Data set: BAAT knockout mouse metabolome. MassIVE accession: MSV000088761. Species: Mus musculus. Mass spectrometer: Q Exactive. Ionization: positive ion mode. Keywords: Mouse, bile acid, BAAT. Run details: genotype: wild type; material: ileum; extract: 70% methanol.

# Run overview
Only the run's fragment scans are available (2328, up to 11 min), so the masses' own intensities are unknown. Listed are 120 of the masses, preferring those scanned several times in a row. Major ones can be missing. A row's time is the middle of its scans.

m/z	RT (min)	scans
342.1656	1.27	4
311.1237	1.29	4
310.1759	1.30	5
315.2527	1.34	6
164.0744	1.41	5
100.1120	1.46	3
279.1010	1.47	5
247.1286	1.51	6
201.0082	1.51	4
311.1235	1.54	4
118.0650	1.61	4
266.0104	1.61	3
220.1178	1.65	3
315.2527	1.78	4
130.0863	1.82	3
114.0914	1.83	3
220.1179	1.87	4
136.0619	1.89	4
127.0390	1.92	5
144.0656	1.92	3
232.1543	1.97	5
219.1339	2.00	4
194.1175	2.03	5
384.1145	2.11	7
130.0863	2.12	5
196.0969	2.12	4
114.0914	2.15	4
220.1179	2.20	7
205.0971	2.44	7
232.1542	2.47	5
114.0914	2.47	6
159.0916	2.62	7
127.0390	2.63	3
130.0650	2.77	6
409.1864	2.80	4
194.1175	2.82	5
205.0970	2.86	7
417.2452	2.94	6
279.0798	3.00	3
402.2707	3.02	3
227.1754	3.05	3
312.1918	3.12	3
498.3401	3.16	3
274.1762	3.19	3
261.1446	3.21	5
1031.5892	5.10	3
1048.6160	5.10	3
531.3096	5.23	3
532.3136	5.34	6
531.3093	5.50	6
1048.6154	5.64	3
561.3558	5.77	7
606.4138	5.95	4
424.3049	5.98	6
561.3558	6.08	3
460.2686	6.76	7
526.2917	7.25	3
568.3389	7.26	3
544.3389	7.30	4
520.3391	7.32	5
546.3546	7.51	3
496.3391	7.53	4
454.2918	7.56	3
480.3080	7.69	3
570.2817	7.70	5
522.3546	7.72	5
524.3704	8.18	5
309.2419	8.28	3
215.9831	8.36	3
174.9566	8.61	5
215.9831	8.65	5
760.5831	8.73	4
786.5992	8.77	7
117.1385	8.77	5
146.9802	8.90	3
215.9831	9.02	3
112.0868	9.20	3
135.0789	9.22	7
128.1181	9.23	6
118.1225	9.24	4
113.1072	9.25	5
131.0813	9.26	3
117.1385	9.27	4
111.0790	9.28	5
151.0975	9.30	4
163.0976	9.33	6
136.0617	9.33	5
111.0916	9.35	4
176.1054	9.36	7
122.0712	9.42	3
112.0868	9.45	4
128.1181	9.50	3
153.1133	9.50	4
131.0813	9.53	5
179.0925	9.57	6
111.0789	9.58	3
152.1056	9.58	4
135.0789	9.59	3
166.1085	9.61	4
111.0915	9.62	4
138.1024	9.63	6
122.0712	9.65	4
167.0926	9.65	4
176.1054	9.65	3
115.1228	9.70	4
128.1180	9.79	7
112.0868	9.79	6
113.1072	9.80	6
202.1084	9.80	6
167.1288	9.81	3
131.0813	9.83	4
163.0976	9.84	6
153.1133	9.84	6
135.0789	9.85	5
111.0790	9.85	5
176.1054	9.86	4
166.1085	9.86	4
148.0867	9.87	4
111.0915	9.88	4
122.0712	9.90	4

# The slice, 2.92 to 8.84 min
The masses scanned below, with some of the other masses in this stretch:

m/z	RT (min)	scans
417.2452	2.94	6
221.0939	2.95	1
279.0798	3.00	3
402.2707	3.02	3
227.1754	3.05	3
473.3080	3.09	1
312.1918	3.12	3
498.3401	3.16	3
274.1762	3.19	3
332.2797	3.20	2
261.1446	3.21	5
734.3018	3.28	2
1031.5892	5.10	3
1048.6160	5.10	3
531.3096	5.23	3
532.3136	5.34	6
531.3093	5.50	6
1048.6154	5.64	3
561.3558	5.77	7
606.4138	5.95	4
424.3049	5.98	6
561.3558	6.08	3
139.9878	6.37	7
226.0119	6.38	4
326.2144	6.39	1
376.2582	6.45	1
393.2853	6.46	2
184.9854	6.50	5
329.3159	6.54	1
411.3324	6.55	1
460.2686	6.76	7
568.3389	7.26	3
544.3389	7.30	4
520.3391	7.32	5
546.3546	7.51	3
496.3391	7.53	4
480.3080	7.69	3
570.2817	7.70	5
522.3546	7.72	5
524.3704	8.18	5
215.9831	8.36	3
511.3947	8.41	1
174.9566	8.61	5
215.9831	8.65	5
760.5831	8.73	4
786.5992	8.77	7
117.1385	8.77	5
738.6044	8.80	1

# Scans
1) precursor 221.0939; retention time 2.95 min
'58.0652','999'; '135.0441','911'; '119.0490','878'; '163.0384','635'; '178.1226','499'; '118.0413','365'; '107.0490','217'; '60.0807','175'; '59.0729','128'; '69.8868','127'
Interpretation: By mass alone: 107.0490 C7H7O+, 60.0807 C3H10N+, 58.0652 C3H8N+.

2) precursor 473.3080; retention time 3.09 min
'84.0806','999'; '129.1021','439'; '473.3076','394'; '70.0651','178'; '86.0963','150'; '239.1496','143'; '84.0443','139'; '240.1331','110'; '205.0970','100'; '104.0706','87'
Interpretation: C21H41N6O6+; most likely C21H40N6O6 as [M+H]+. No structure assigned. (p = 0.89).
Peaks: 70.0651: C4H8N+ | 84.0443: C4H6NO+ | 84.0806: C5H10N+ | 86.0963: C5H12N+ | 104.0706: C4H10NO2+ | 129.1021: C6H13N2O+ | 205.0970: C11H13N2O2+ | 239.1496: C11H19N4O2+ | 240.1331: C11H18N3O3+ | 473.3076: precursor
Ranked candidates for C21H40N6O6 [M+H]+: CC(C)CC(N)C(=O)NC(CC(N)=O)C(=O)NC(CCCCN)C(=O)NC(C(=O)O)C(C)C (in silico), p=0.08 | CC(C)CC(NC(=O)C(CC(N)=O)NC(=O)C(N)CCCCN)C(=O)NC(C(=O)O)C(C)C (in silico), p=0.03 | none of these, p=0.89

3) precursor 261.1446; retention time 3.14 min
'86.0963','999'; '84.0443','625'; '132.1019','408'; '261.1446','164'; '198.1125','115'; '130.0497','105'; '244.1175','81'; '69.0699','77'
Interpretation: Level 2: gamma-Glutamylleucine | C11H20N2O5 | [M+H]+ | CC(C)CC(NC(=O)CCC(N)C(=O)O)C(=O)O Regioisomers cannot be ruled out by MS2.
Peaks: 84.0443: C4H6NO+ (C7H15NO4 lost) | 86.0963: C5H12N+ (C6H9NO5 lost) | 130.0497: C5H8NO3+ (C6H13NO2 lost) | 132.1019: C6H14NO2+ (C5H7NO3 lost) | 198.1125: C10H16NO3+ (CH5NO2 lost) | 244.1175: C11H18NO5+ (NH3 lost) | 261.1446: precursor

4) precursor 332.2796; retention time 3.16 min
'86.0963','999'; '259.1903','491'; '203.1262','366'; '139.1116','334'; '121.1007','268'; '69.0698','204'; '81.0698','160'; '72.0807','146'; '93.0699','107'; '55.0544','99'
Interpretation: The ion is C18H38NO4+. (p = 1.00).
Peaks: 55.0544: C4H7+ | 69.0698: C5H9+ | 81.0698: C6H9+ | 93.0699: C7H9+ | 121.1007: C9H13+ | 139.1116: C9H15O+ | 259.1903: C14H27O4+ (C4H11N lost)

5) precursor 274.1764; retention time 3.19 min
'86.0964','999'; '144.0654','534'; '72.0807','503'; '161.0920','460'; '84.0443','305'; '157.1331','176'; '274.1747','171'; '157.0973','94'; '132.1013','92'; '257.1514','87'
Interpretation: C12H24N3O4+; most likely C12H23N3O4 as [M+H]+. No structure assigned. (p = 0.95).
Peaks: 72.0807: C4H10N+ | 84.0443: C4H6NO+ (C8H18N2O3 lost) | 86.0964: C5H12N+ (C7H12N2O4 lost) | 132.1013: C6H14NO2+ (C6H10N2O2 lost) | 144.0654: C6H10NO3+ (C6H14N2O lost) | 157.0973: C7H13N2O2+ (C5H11NO2 lost) | 157.1331: C8H17N2O+ (C4H7NO3 lost) | 161.0920: C6H13N2O3+ (C6H11NO lost) | 274.1747: precursor
Ranked candidates for C12H23N3O4 [M+H]+: COC(=O)C(CCC(N)=O)NC(=O)C(N)CC(C)C (in silico), p=0.13 | CCC(C)C(N)C(=O)NC(CCC(N)=O)C(=O)OC (in silico), p=0.05 | none of these, p=0.82

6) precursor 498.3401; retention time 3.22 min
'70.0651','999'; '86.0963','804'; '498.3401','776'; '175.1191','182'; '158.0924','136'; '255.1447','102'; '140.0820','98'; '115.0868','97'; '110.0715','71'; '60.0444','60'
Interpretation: C23H44N7O5+; most likely C23H43N7O5 as [M+H]+. No structure assigned. (p = 0.98).
Peaks: 60.0444: C2H6NO+ | 70.0651: C4H8N+ | 86.0963: C5H12N+ | 110.0715: C5H8N3+ | 115.0868: C5H11N2O+ | 140.0820: C6H10N3O+ | 158.0924: C6H12N3O2+ | 175.1191: C6H15N4O2+ | 255.1447: C11H19N4O3+ | 498.3401: precursor

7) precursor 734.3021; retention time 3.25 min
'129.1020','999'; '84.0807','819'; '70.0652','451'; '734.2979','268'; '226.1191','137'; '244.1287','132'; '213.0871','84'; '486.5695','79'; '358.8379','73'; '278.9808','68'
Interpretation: C29H48N7O13S+; most likely C29H47N7O13S as [M+H]+. No structure assigned. (p = 0.90). Class: Polypeptides.
Peaks: 70.0652: C4H8N+ | 84.0807: C5H10N+ | 129.1020: C6H13N2O+ | 226.1191: C10H16N3O3+ | 244.1287: C10H18N3O4+ | 734.2979: precursor
Ranked candidates for C29H47N7O13S [M+H]+: CSCCC(NC(=O)C(CC(=O)O)NC(=O)C1CCCN1C(=O)C(CCC(=O)O)NC(=O)C(CCCCN)NC(=O)C(N)CC(=O)O)C(=O)O (in silico), p=0.10 | CSCCC(NC(=O)C(CC(=O)O)NC(=O)C1CCCN1C(=O)C(CCC(=O)O)NC(=O)C(CC(=O)O)NC(=O)C(N)CCCCN)C(=O)O (in silico), p=0.04 | none of these, p=0.86

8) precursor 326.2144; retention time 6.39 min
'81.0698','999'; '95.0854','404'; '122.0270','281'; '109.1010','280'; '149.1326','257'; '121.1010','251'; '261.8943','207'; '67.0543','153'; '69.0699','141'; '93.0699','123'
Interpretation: Tentatively S-farnesylcysteine, CC(C)=CCCC(C)=CCCC(C)=CCSCC(N)C(=O)O (C18H31NO2S, [M+H]+). (p = 0.69).
Peaks: 67.0543: C5H7+ | 69.0699: C5H9+ | 81.0698: C6H9+ | 93.0699: C7H9+ | 95.0854: C7H11+ | 109.1010: C8H13+ | 121.1010: C9H13+ | 122.0270: C3H8NO2S+ | 149.1326: C11H17+ (C7H15NO2S lost)
Ranked candidates for C18H31NO2S [M+H]+: S-farnesylcysteine, CC(C)=CCCC(C)=CCCC(C)=CCSCC(N)C(=O)O, p=0.69 | CC(C)=CCCC(C)=CCCC(C)=CCNC(CS)C(=O)O, p=0.08 | none of these, p=0.23

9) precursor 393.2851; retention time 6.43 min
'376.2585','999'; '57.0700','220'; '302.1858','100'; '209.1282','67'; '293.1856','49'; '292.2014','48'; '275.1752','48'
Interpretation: Tentatively CC(C)(C)C(=O)Nc1cc(NC(=O)C(C)(C)C)cc(NC(=O)C(C)(C)C)c1 (C21H33N3O3, [M+NH4]+). (p = 0.60).
Peaks: 57.0700: C4H9+ | 209.1282: C11H17N2O2+ (C10H20N2O lost) | 275.1752: C16H23N2O2+ (C5H14N2O lost) | 292.2014: C16H26N3O2+ (C5H11NO lost) | 293.1856: C16H25N2O3+ (C5H12N2 lost) | 376.2585: C21H34N3O3+ (NH3 lost)
Ranked candidates for C21H33N3O3 [M+NH4]+: CC(C)(C)C(=O)Nc1cc(NC(=O)C(C)(C)C)cc(NC(=O)C(C)(C)C)c1, p=0.60 | none of these, p=0.40

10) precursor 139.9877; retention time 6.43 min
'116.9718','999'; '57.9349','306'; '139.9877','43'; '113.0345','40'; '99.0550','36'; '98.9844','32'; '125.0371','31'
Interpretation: Likely inorganic or metal-containing ion. This scan alone may not settle the call. (p = 0.78)

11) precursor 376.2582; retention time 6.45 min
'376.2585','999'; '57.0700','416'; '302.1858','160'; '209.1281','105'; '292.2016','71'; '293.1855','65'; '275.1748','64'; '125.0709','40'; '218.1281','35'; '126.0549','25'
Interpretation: Elutes with scan 9, and the two masses fit one molecule, C21H33N3O3, as [M+NH4]+ there and [M+H]+ here. [M+H]+ of C21H33N3O3, probably CC(C)(C)C(=O)Nc1cc(NC(=O)C(C)(C)C)cc(NC(=O)C(C)(C)C)c1. (p = 0.75). Class: Benzene and substituted derivatives.
Peaks: 57.0700: C4H9+ (piece *C(C)(C)C) | 125.0709: C6H9N2O+ | 126.0549: C6H8NO2+ | 209.1281: C11H17N2O2+ (C10H17NO lost) | 218.1281: C12H16N3O+ (C9H18O2 lost) | 275.1748: C16H23N2O2+ (piece *c1cc(NC(=O)C(C)(C)C)cc(NC(=O)C(C)(C)C)c1) | 292.2016: C16H26N3O2+ (piece *Nc1cc(NC(=O)C(C)(C)C)cc(NC(=O)C(C)(C)C)c1) | 293.1855: C16H25N2O3+ (C5H9N lost) | 302.1858: C17H24N3O2+ (C4H10O lost) | 376.2585: precursor
Ranked candidates for C21H33N3O3 [M+H]+: CC(C)(C)C(=O)Nc1cc(NC(=O)C(C)(C)C)cc(NC(=O)C(C)(C)C)c1, p=0.75 | none of these, p=0.25

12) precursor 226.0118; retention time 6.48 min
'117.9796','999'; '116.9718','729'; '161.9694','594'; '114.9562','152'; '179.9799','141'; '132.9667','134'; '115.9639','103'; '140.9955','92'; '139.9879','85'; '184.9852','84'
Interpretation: Likely inorganic or metal-containing ion. (p = 0.80)

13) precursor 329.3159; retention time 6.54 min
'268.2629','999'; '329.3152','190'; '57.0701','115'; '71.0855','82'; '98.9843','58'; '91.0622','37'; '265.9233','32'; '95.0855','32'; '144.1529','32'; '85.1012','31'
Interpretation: Likely N,N-dimethyl-3-(tetradecanoylamino)propan-1-amine oxide, CCCCCCCCCCCCCC(=O)NCCC[N+](C)(C)[O-] or a close isomer (C19H40N2O2, [M+H]+). (p = 0.77). Class: Fatty Acyls.
Peaks: 57.0701: C4H9+ | 71.0855: C5H11+ | 268.2629: C17H34NO+ (C2H7NO lost) | 329.3152: precursor

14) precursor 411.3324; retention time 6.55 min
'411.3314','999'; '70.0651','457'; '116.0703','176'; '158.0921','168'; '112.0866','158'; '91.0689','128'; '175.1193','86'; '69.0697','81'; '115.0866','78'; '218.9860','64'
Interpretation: A weak lead: FA 16:1 amide of arginine, C22H42N4O3, [M+H]+. (p = 0.57).
Peaks: 69.0697: C5H9+ | 70.0651: C4H8N+ | 112.0866: C5H10N3+ | 115.0866: C5H11N2O+ | 116.0703: C5H10NO2+ | 158.0921: C6H12N3O2+ | 175.1193: C6H15N4O2+ | 411.3314: precursor

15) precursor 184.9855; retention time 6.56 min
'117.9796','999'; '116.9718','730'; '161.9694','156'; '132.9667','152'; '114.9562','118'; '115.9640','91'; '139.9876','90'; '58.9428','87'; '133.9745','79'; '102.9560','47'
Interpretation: Likely inorganic or metal-containing ion. (p = 0.80)

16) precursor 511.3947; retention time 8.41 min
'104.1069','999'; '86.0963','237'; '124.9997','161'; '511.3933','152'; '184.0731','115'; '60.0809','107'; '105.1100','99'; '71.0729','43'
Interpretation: A weak lead: PC O-18:0, C26H56NO6P, [M+H]+. What was isolated is the M+1 isotope of that ion. (p = 0.78)

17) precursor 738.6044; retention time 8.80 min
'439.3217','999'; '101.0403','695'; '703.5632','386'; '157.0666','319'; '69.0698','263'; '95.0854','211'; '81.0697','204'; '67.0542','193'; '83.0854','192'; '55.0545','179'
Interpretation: Tentative composition C47H80NO5+. This scan alone may not settle the call. (p = 0.61).
Peaks: 55.0545: C4H7+ | 67.0542: C5H7+ | 69.0698: C5H9+ | 81.0697: C6H9+ | 83.0854: C6H11+ | 95.0854: C7H11+ | 439.3217: C29H43O3+ | 703.5632: C47H75O4+ (H2O + NH3 lost)

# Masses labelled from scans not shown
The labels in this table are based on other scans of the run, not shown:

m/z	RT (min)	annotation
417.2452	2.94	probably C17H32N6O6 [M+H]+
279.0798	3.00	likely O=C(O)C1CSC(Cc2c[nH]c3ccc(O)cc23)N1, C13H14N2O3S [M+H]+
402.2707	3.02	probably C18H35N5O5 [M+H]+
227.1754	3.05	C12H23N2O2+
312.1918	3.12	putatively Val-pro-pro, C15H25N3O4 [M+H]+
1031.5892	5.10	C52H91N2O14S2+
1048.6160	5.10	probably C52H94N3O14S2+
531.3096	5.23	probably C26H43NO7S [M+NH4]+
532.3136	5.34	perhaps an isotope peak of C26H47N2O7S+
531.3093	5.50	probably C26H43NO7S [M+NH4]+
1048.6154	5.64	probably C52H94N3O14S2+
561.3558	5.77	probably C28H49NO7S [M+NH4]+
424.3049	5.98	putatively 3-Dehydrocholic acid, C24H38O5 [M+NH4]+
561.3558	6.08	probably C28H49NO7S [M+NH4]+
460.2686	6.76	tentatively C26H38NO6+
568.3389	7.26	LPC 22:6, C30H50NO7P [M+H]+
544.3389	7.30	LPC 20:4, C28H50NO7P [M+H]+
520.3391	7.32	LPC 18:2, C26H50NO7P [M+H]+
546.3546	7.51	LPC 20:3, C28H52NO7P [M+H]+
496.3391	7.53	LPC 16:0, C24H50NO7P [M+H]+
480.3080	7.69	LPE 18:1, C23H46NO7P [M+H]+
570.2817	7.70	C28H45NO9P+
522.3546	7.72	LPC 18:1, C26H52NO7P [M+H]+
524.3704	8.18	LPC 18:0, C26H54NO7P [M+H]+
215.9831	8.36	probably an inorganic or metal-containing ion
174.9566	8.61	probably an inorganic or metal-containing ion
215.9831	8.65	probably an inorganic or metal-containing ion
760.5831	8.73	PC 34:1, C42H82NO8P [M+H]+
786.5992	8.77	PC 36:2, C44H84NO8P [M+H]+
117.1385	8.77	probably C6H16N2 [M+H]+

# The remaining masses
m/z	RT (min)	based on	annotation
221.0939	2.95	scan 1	no label
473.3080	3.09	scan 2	probably C21H40N6O6 [M+H]+
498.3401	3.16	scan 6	probably C23H43N7O5 [M+H]+
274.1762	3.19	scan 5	probably C12H23N3O4 [M+H]+
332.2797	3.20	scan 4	C18H38NO4+
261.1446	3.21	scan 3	putatively gamma-Glutamylleucine or an isomer, C11H20N2O5 [M+H]+
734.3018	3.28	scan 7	probably C29H47N7O13S [M+H]+
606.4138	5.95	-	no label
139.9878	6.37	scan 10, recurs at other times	probably an inorganic or metal-containing ion (perhaps background, or a peak's tail)
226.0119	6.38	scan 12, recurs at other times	probably an inorganic or metal-containing ion (perhaps background, or a peak's tail)
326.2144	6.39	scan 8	tentatively S-farnesylcysteine, C18H31NO2S [M+H]+
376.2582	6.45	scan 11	likely CC(C)(C)C(=O)Nc1cc(NC(=O)C(C)(C)C)cc(NC(=O)C(C)(C)C)c1, C21H33N3O3 [M+H]+, usually a lab contaminant
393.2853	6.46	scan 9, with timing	probably [M+NH4]+ of the molecule that gives 376.2582 (C21H33N3O3), usually a lab contaminant
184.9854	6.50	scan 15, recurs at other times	probably an inorganic or metal-containing ion (perhaps background, or a peak's tail)
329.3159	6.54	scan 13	likely N,N-dimethyl-3-(tetradecanoylamino)propan-1-amine oxide or an isomer, C19H40N2O2 [M+H]+, usually a lab contaminant
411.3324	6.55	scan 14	tentatively FA 16:1 amide of arginine, C22H42N4O3 [M+H]+
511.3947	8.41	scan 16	perhaps an isotope peak of C26H57NO6P+
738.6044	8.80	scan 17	tentatively C47H80NO5+

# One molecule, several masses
- At 6.45 min, 2 masses probably come from one molecule, likely CC(C)(C)C(=O)Nc1cc(NC(=O)C(C)(C)C)cc(NC(=O)C(C)(C)C)c1 (C21H33N3O3), usually a lab contaminant: 376.2582 [M+H]+ and 393.2853 [M+NH4]+.